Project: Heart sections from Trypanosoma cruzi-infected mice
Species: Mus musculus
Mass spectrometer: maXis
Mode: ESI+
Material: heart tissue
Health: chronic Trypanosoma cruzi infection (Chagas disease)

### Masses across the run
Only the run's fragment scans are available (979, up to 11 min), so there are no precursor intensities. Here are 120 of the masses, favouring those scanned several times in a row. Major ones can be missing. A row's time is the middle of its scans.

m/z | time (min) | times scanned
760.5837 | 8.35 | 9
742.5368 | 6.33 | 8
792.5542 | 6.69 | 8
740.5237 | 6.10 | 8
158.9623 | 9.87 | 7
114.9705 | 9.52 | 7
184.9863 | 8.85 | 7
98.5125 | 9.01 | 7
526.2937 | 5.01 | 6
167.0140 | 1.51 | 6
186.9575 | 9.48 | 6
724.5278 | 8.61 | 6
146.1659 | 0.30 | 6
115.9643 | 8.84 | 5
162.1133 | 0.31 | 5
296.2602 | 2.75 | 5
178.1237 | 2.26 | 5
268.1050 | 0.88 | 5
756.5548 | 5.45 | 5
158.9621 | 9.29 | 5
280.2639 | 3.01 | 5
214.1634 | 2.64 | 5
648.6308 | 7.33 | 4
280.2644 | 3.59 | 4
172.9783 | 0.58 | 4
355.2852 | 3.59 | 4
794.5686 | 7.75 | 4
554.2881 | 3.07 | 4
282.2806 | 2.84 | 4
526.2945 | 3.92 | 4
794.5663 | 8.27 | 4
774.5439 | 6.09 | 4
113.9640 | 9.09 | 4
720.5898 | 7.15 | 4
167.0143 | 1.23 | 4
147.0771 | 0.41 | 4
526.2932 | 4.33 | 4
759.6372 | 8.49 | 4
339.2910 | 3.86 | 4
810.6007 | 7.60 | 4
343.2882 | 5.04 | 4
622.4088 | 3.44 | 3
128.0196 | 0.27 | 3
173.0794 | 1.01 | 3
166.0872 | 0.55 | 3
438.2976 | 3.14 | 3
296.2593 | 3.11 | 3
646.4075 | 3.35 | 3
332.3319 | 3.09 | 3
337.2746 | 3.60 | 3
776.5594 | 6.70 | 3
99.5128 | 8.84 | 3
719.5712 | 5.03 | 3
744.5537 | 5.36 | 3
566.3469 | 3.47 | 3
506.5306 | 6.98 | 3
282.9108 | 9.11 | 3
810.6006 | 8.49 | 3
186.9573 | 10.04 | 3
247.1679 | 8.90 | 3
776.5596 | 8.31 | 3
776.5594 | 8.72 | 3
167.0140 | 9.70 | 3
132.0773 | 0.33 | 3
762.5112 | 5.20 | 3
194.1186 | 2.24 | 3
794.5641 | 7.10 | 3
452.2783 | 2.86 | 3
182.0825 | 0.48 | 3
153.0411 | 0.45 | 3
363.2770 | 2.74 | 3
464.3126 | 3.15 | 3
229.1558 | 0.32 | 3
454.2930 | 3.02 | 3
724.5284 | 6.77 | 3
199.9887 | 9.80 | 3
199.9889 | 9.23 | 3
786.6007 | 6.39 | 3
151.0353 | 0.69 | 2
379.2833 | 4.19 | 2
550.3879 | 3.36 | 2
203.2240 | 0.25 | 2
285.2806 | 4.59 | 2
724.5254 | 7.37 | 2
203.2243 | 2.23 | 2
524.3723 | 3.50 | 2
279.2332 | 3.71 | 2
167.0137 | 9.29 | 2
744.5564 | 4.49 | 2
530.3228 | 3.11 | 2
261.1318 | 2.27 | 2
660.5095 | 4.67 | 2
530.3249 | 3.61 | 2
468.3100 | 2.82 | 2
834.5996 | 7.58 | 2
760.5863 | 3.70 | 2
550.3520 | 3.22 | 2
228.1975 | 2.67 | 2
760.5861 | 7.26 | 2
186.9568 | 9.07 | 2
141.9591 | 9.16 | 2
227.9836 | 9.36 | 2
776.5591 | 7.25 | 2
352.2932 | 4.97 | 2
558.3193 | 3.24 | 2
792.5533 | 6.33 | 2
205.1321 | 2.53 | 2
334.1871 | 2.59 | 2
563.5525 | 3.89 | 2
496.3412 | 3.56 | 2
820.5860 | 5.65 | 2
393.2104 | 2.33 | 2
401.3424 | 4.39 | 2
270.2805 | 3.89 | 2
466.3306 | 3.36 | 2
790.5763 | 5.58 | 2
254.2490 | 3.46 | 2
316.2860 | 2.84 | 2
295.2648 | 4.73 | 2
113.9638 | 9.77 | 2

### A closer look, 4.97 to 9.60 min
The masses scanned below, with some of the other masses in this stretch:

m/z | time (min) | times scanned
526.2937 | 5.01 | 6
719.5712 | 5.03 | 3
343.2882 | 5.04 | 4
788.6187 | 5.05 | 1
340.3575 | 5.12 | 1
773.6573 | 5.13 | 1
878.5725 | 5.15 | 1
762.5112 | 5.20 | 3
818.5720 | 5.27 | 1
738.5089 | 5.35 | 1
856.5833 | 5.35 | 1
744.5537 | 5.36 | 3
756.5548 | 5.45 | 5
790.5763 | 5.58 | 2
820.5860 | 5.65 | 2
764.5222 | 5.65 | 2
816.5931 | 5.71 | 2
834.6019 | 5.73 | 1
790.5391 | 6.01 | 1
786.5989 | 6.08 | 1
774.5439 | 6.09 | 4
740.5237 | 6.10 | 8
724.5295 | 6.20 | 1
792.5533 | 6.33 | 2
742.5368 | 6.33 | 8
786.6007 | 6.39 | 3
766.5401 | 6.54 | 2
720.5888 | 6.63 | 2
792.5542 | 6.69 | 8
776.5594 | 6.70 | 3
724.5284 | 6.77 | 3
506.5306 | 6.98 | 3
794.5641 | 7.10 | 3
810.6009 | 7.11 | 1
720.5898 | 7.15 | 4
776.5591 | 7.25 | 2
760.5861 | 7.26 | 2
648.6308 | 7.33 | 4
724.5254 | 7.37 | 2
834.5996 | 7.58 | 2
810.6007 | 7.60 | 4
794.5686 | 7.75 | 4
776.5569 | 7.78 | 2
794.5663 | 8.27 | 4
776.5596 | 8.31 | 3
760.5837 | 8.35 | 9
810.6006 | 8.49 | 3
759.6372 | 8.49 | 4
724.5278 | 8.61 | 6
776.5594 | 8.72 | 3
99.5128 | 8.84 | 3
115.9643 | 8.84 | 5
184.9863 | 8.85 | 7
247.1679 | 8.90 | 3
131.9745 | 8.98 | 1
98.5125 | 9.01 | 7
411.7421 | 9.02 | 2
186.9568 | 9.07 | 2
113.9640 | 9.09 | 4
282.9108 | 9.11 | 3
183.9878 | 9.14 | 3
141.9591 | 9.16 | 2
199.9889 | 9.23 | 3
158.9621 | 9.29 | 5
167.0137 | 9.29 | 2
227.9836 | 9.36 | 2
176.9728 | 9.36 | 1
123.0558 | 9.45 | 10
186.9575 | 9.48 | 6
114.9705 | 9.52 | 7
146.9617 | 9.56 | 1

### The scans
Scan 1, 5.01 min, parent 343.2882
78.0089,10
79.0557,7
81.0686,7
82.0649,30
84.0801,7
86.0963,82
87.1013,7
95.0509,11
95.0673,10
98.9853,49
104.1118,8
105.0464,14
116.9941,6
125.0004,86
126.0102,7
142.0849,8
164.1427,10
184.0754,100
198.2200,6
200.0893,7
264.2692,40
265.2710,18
Low-mass fragments fit 86.0963 C5H12N+, 84.0801 C5H10N+, 79.0557 C6H7+.

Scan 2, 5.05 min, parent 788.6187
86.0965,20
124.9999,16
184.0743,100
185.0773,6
phosphatidylcholine; PC 36:1; C44H86NO8P; [M+H]+.
Peak formulas, by exact mass:
- 86.0965: C5H12N+

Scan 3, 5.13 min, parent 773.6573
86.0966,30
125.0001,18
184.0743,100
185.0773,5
Fragments are those of a sphingomyelin. Mass fits SM 39:1;O2, C44H89N2O6P, as [M+H]+.
Peak formulas, by exact mass:
- 86.0966: C5H12N+

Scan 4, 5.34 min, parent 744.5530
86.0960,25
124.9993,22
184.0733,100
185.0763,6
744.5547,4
Ion formula C41H79NO8P+; adduct and structure open. Class: Glycerophospholipids.
Peak formulas, by exact mass:
- 744.5547: precursor
- 86.0960: C5H12N+

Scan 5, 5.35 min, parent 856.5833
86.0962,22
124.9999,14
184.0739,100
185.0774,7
[M+H]+ of PC 42:9, C50H82NO8P (rule-based lipid annotation).
Peak formulas, by exact mass:
- 86.0962: C5H12N+

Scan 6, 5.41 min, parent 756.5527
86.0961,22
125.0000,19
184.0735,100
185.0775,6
Level 3: PC 34:3 | C42H78NO8P | [M+H]+.
Peak formulas, by exact mass:
- 86.0961: C5H12N+

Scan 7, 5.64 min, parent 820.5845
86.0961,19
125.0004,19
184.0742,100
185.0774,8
Ion formula C47H83NO8P+; adduct and structure open. Class: Glycerophospholipids.
Peak formulas, by exact mass:
- 86.0961: C5H12N+

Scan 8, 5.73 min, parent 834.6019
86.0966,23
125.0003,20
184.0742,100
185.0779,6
Lipid: PC 40:6 (C48H84NO8P, [M+H]+).
Peak formulas, by exact mass:
- 86.0966: C5H12N+

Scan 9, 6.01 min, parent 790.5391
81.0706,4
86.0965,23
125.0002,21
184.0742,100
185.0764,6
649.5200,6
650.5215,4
Ion formula probably C45H77NO8P+. Class: Glycerophospholipids.
Peak formulas, by exact mass:
- 650.5215: C39H73NO4P+ (loss of C6H4O4)
- 649.5200: C43H69O4+ (loss of C2H8NO4P)
- 86.0965: C5H12N+

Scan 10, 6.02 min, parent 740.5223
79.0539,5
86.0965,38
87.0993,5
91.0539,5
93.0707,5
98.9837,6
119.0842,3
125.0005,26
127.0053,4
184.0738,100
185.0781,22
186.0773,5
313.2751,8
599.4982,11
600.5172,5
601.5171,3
Ion formula C41H75NO8P+; adduct and structure open. Class: Glycerophospholipids.
Peak formulas, by exact mass:
- 313.2751: C19H37O3+
- 98.9837: H4O4P+
- 93.0707: C7H9+
- 91.0539: C7H7+
- 86.0965: C5H12N+
- 79.0539: C6H7+

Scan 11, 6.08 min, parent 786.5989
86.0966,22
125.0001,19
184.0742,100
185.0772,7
[M+H]+ of PC 36:2, C44H84NO8P (rule-based lipid annotation).
Peak formulas, by exact mass:
- 86.0966: C5H12N+

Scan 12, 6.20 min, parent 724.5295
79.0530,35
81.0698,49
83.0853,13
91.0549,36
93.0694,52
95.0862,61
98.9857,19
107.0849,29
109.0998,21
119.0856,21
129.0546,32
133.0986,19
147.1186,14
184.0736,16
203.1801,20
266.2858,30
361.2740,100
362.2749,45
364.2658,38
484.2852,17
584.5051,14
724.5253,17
Ion formula C41H75NO7P+; adduct and structure open. Class: Glycerophospholipids.
Peak formulas, by exact mass:
- 724.5253: precursor
- 584.5051: C38H66NO3+ (loss of C3H9O4P)
- 484.2852: C25H43NO6P+
- 361.2740: C23H37O3+
- 266.2858: C18H36N+
- 203.1801: C15H23+
- 147.1186: C11H15+
- 129.0546: C6H9O3+
- 119.0856: C9H11+
- 109.0998: C8H13+
- 107.0849: C8H11+
- 98.9857: H4O4P+
- 95.0862: C7H11+
- 93.0694: C7H9+
- 91.0549: C7H7+
- 83.0853: C6H11+
- 81.0698: C6H9+
- 79.0530: C6H7+

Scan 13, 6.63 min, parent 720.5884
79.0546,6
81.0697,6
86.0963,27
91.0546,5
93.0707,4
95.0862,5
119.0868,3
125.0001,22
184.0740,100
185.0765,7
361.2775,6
Level 3: PC O-32:0 | C40H82NO7P | [M+H]+.
Peak formulas, by exact mass:
- 95.0862: C7H11+
- 93.0707: C7H9+
- 91.0546: C7H7+
- 86.0963: C5H12N+
- 81.0697: C6H9+
- 79.0546: C6H7+

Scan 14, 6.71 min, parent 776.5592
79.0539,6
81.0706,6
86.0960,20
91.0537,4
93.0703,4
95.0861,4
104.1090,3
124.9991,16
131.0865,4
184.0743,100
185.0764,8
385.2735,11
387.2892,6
Ion formula C45H79NO7P+; adduct and structure open. Class: Glycerophospholipids.
Peak formulas, by exact mass:
- 387.2892: C25H39O3+
- 131.0865: C10H11+
- 95.0861: C7H11+
- 91.0537: C7H7+
- 86.0960: C5H12N+
- 81.0706: C6H9+
- 79.0539: C6H7+

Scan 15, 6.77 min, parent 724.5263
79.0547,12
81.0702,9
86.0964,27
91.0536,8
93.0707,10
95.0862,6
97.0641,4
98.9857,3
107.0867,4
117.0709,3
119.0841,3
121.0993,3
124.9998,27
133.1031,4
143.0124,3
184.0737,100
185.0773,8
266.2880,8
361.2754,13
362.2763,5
Ion formula C41H75NO7P+; adduct and structure open. Class: Glycerophospholipids.
Peak formulas, by exact mass:
- 361.2754: C23H37O3+
- 107.0867: C8H11+
- 97.0641: C6H9O+
- 95.0862: C7H11+
- 93.0707: C7H9+
- 91.0536: C7H7+
- 86.0964: C5H12N+
- 81.0702: C6H9+
- 79.0547: C6H7+

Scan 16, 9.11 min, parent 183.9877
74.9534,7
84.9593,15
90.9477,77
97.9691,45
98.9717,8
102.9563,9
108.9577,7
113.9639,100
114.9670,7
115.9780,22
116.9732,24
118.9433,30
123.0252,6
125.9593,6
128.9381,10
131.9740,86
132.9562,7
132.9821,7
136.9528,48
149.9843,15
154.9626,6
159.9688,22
Reads as inorganic or metal-containing ion.

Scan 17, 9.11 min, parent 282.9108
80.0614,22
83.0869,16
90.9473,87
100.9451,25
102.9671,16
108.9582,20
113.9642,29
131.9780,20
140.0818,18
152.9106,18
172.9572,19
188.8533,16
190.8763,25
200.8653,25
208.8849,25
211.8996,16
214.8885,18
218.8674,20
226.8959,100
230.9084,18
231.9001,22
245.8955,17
Unknown.

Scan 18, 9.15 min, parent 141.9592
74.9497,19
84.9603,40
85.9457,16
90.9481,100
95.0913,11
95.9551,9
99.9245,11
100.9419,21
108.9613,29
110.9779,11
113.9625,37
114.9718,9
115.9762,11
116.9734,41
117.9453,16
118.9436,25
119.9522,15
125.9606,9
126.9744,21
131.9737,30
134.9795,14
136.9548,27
Reads as inorganic or metal-containing ion. A better scan would help confirm this.

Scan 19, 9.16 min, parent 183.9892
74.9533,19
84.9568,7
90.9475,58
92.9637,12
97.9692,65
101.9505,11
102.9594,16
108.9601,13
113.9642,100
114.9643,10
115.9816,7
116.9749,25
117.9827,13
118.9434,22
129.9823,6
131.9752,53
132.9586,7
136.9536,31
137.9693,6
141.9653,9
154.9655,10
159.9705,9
Reads as inorganic or metal-containing ion.

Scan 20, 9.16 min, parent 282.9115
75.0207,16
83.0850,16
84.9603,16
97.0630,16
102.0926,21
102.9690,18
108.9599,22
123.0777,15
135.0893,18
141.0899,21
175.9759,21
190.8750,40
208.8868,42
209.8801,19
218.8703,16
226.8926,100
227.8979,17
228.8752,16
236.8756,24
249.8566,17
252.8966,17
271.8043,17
Not annotated.

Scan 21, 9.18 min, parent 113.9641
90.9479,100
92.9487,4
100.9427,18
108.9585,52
Probably not a sample metabolite as such: iron adduct ion, FeC2H4NO+.

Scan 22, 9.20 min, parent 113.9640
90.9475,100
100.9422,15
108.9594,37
Probably not a sample metabolite as such: iron adduct ion, FeC2H4NO+.

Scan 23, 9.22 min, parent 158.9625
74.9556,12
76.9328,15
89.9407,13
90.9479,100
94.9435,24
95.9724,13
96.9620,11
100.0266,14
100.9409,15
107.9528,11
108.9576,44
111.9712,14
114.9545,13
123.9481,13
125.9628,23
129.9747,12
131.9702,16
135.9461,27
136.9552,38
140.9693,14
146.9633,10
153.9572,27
Reads as salt cluster ion. A better scan would help confirm this.

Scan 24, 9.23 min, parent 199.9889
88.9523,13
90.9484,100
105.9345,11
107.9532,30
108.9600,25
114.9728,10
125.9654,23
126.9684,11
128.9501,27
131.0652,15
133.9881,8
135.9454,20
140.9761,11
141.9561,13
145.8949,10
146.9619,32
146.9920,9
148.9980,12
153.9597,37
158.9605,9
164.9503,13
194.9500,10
Reads as inorganic or metal-containing ion. A better scan would help confirm this.

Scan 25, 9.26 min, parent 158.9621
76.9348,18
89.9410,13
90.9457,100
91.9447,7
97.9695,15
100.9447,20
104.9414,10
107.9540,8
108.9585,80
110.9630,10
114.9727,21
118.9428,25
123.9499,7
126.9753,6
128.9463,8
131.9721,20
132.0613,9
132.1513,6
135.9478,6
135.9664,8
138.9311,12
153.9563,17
Reads as salt cluster ion. A better scan would help confirm this.

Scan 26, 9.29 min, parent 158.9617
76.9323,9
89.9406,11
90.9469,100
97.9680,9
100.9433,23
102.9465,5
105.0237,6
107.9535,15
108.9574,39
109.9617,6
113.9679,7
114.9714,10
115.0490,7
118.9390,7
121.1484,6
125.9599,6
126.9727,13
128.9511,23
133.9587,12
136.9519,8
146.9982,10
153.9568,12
Reads as salt cluster ion.

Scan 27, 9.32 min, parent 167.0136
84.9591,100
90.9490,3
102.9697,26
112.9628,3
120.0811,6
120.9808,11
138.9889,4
Reads as inorganic or metal-containing ion.

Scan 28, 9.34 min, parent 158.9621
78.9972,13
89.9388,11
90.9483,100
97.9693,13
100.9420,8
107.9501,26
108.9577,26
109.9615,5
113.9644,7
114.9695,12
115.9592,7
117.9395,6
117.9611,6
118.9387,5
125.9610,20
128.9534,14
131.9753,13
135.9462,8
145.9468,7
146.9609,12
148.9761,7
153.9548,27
Reads as salt cluster ion.

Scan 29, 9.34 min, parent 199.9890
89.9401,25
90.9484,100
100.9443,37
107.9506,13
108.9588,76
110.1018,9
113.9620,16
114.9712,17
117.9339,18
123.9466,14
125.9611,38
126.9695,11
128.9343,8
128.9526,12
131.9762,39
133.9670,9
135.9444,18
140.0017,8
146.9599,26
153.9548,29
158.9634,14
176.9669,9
Reads as inorganic or metal-containing ion. A better scan would help confirm this.

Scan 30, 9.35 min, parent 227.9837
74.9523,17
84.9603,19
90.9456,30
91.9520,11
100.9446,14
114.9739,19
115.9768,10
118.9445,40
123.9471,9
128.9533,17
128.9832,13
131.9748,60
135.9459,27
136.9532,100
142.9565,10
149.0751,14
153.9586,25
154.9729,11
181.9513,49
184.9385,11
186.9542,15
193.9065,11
Reads as inorganic or metal-containing ion.

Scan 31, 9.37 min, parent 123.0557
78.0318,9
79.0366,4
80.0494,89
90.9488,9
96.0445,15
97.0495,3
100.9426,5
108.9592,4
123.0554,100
[M+H]+ of C6H6N2O, probably Nicotinamide, NC(=O)c1cccnc1. Class: Pyridines and derivatives. A better scan would help confirm this.
Peak formulas, by exact mass:
- 123.0554: precursor
- 96.0445: C5H6NO+ (loss of HCN)
- 80.0494: C5H6N+ (loss of HNCO)
Structure candidates for C6H6N2O [M+H]+, most likely first:
- Nicotinamide, NC(=O)c1cccnc1: 0.89
- something else: 0.11

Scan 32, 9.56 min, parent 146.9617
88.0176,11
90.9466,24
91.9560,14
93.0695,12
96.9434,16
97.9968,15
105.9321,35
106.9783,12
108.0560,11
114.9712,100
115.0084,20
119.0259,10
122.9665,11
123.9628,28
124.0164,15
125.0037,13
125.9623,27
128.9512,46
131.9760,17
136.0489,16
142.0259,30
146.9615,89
Mass differences fit H2O to 128.9512.

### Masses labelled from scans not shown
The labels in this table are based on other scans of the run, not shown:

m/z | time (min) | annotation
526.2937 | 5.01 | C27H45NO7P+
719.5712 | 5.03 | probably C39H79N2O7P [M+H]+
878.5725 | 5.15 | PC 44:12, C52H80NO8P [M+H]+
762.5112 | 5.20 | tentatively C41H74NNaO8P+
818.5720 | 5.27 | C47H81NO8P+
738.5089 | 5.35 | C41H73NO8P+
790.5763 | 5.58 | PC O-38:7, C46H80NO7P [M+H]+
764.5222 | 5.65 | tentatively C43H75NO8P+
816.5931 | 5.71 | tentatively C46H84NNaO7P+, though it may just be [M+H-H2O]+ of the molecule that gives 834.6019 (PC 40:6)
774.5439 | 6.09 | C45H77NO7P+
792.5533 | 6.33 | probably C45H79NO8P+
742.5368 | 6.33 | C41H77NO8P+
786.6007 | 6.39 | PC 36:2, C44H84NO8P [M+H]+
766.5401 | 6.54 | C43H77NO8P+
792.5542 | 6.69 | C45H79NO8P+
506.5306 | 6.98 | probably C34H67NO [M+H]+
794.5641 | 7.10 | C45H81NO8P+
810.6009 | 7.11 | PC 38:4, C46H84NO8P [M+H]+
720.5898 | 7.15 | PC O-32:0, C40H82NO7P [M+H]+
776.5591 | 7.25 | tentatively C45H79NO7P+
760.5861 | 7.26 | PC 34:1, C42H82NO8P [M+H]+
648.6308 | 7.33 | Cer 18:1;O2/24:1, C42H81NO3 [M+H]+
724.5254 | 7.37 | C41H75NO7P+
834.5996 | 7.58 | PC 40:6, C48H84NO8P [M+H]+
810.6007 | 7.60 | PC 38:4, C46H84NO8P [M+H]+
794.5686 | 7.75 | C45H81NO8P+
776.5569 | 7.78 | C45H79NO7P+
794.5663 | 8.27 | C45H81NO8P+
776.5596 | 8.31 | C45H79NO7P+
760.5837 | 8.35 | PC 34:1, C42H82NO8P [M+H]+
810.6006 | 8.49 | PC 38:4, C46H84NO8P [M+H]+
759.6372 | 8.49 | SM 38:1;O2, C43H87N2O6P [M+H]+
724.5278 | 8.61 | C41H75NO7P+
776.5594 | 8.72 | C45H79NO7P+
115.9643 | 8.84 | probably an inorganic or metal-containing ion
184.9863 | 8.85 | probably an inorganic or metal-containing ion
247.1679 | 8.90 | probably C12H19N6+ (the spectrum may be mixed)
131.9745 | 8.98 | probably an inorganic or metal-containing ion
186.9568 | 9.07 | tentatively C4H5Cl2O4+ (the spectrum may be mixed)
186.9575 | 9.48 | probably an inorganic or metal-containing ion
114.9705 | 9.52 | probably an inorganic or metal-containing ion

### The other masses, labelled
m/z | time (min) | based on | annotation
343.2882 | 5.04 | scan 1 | unknown
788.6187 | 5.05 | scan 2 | PC 36:1, C44H86NO8P [M+H]+
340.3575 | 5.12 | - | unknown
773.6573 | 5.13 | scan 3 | SM 39:1;O2, C44H89N2O6P [M+H]+
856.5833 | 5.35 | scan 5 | PC 42:9, C50H82NO8P [M+H]+
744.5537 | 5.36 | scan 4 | C41H79NO8P+
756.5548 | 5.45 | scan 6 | PC 34:3, C42H78NO8P [M+H]+
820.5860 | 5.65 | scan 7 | C47H83NO8P+
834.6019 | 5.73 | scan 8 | PC 40:6, C48H84NO8P [M+H]+
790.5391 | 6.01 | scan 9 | tentatively C45H77NO8P+
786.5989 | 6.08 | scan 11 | PC 36:2, C44H84NO8P [M+H]+
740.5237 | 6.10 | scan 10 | C41H75NO8P+
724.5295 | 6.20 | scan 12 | C41H75NO7P+
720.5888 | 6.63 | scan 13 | PC O-32:0, C40H82NO7P [M+H]+
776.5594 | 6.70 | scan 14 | C45H79NO7P+
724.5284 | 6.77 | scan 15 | C41H75NO7P+
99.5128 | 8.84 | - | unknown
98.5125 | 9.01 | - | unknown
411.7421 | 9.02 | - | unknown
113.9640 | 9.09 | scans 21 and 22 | probably an iron adduct ion
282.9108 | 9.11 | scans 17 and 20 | unknown
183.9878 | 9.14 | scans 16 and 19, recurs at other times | probably an inorganic or metal-containing ion (perhaps background, or a peak's tail)
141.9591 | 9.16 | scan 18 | probably an inorganic or metal-containing ion
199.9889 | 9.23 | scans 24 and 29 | probably an inorganic or metal-containing ion
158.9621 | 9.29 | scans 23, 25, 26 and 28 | probably a salt cluster ion
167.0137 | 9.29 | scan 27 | probably an inorganic or metal-containing ion
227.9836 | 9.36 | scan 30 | probably an inorganic or metal-containing ion
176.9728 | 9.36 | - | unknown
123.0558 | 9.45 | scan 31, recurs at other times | likely Nicotinamide, C6H6N2O [M+H]+ (perhaps background, or a peak's tail)
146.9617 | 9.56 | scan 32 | unknown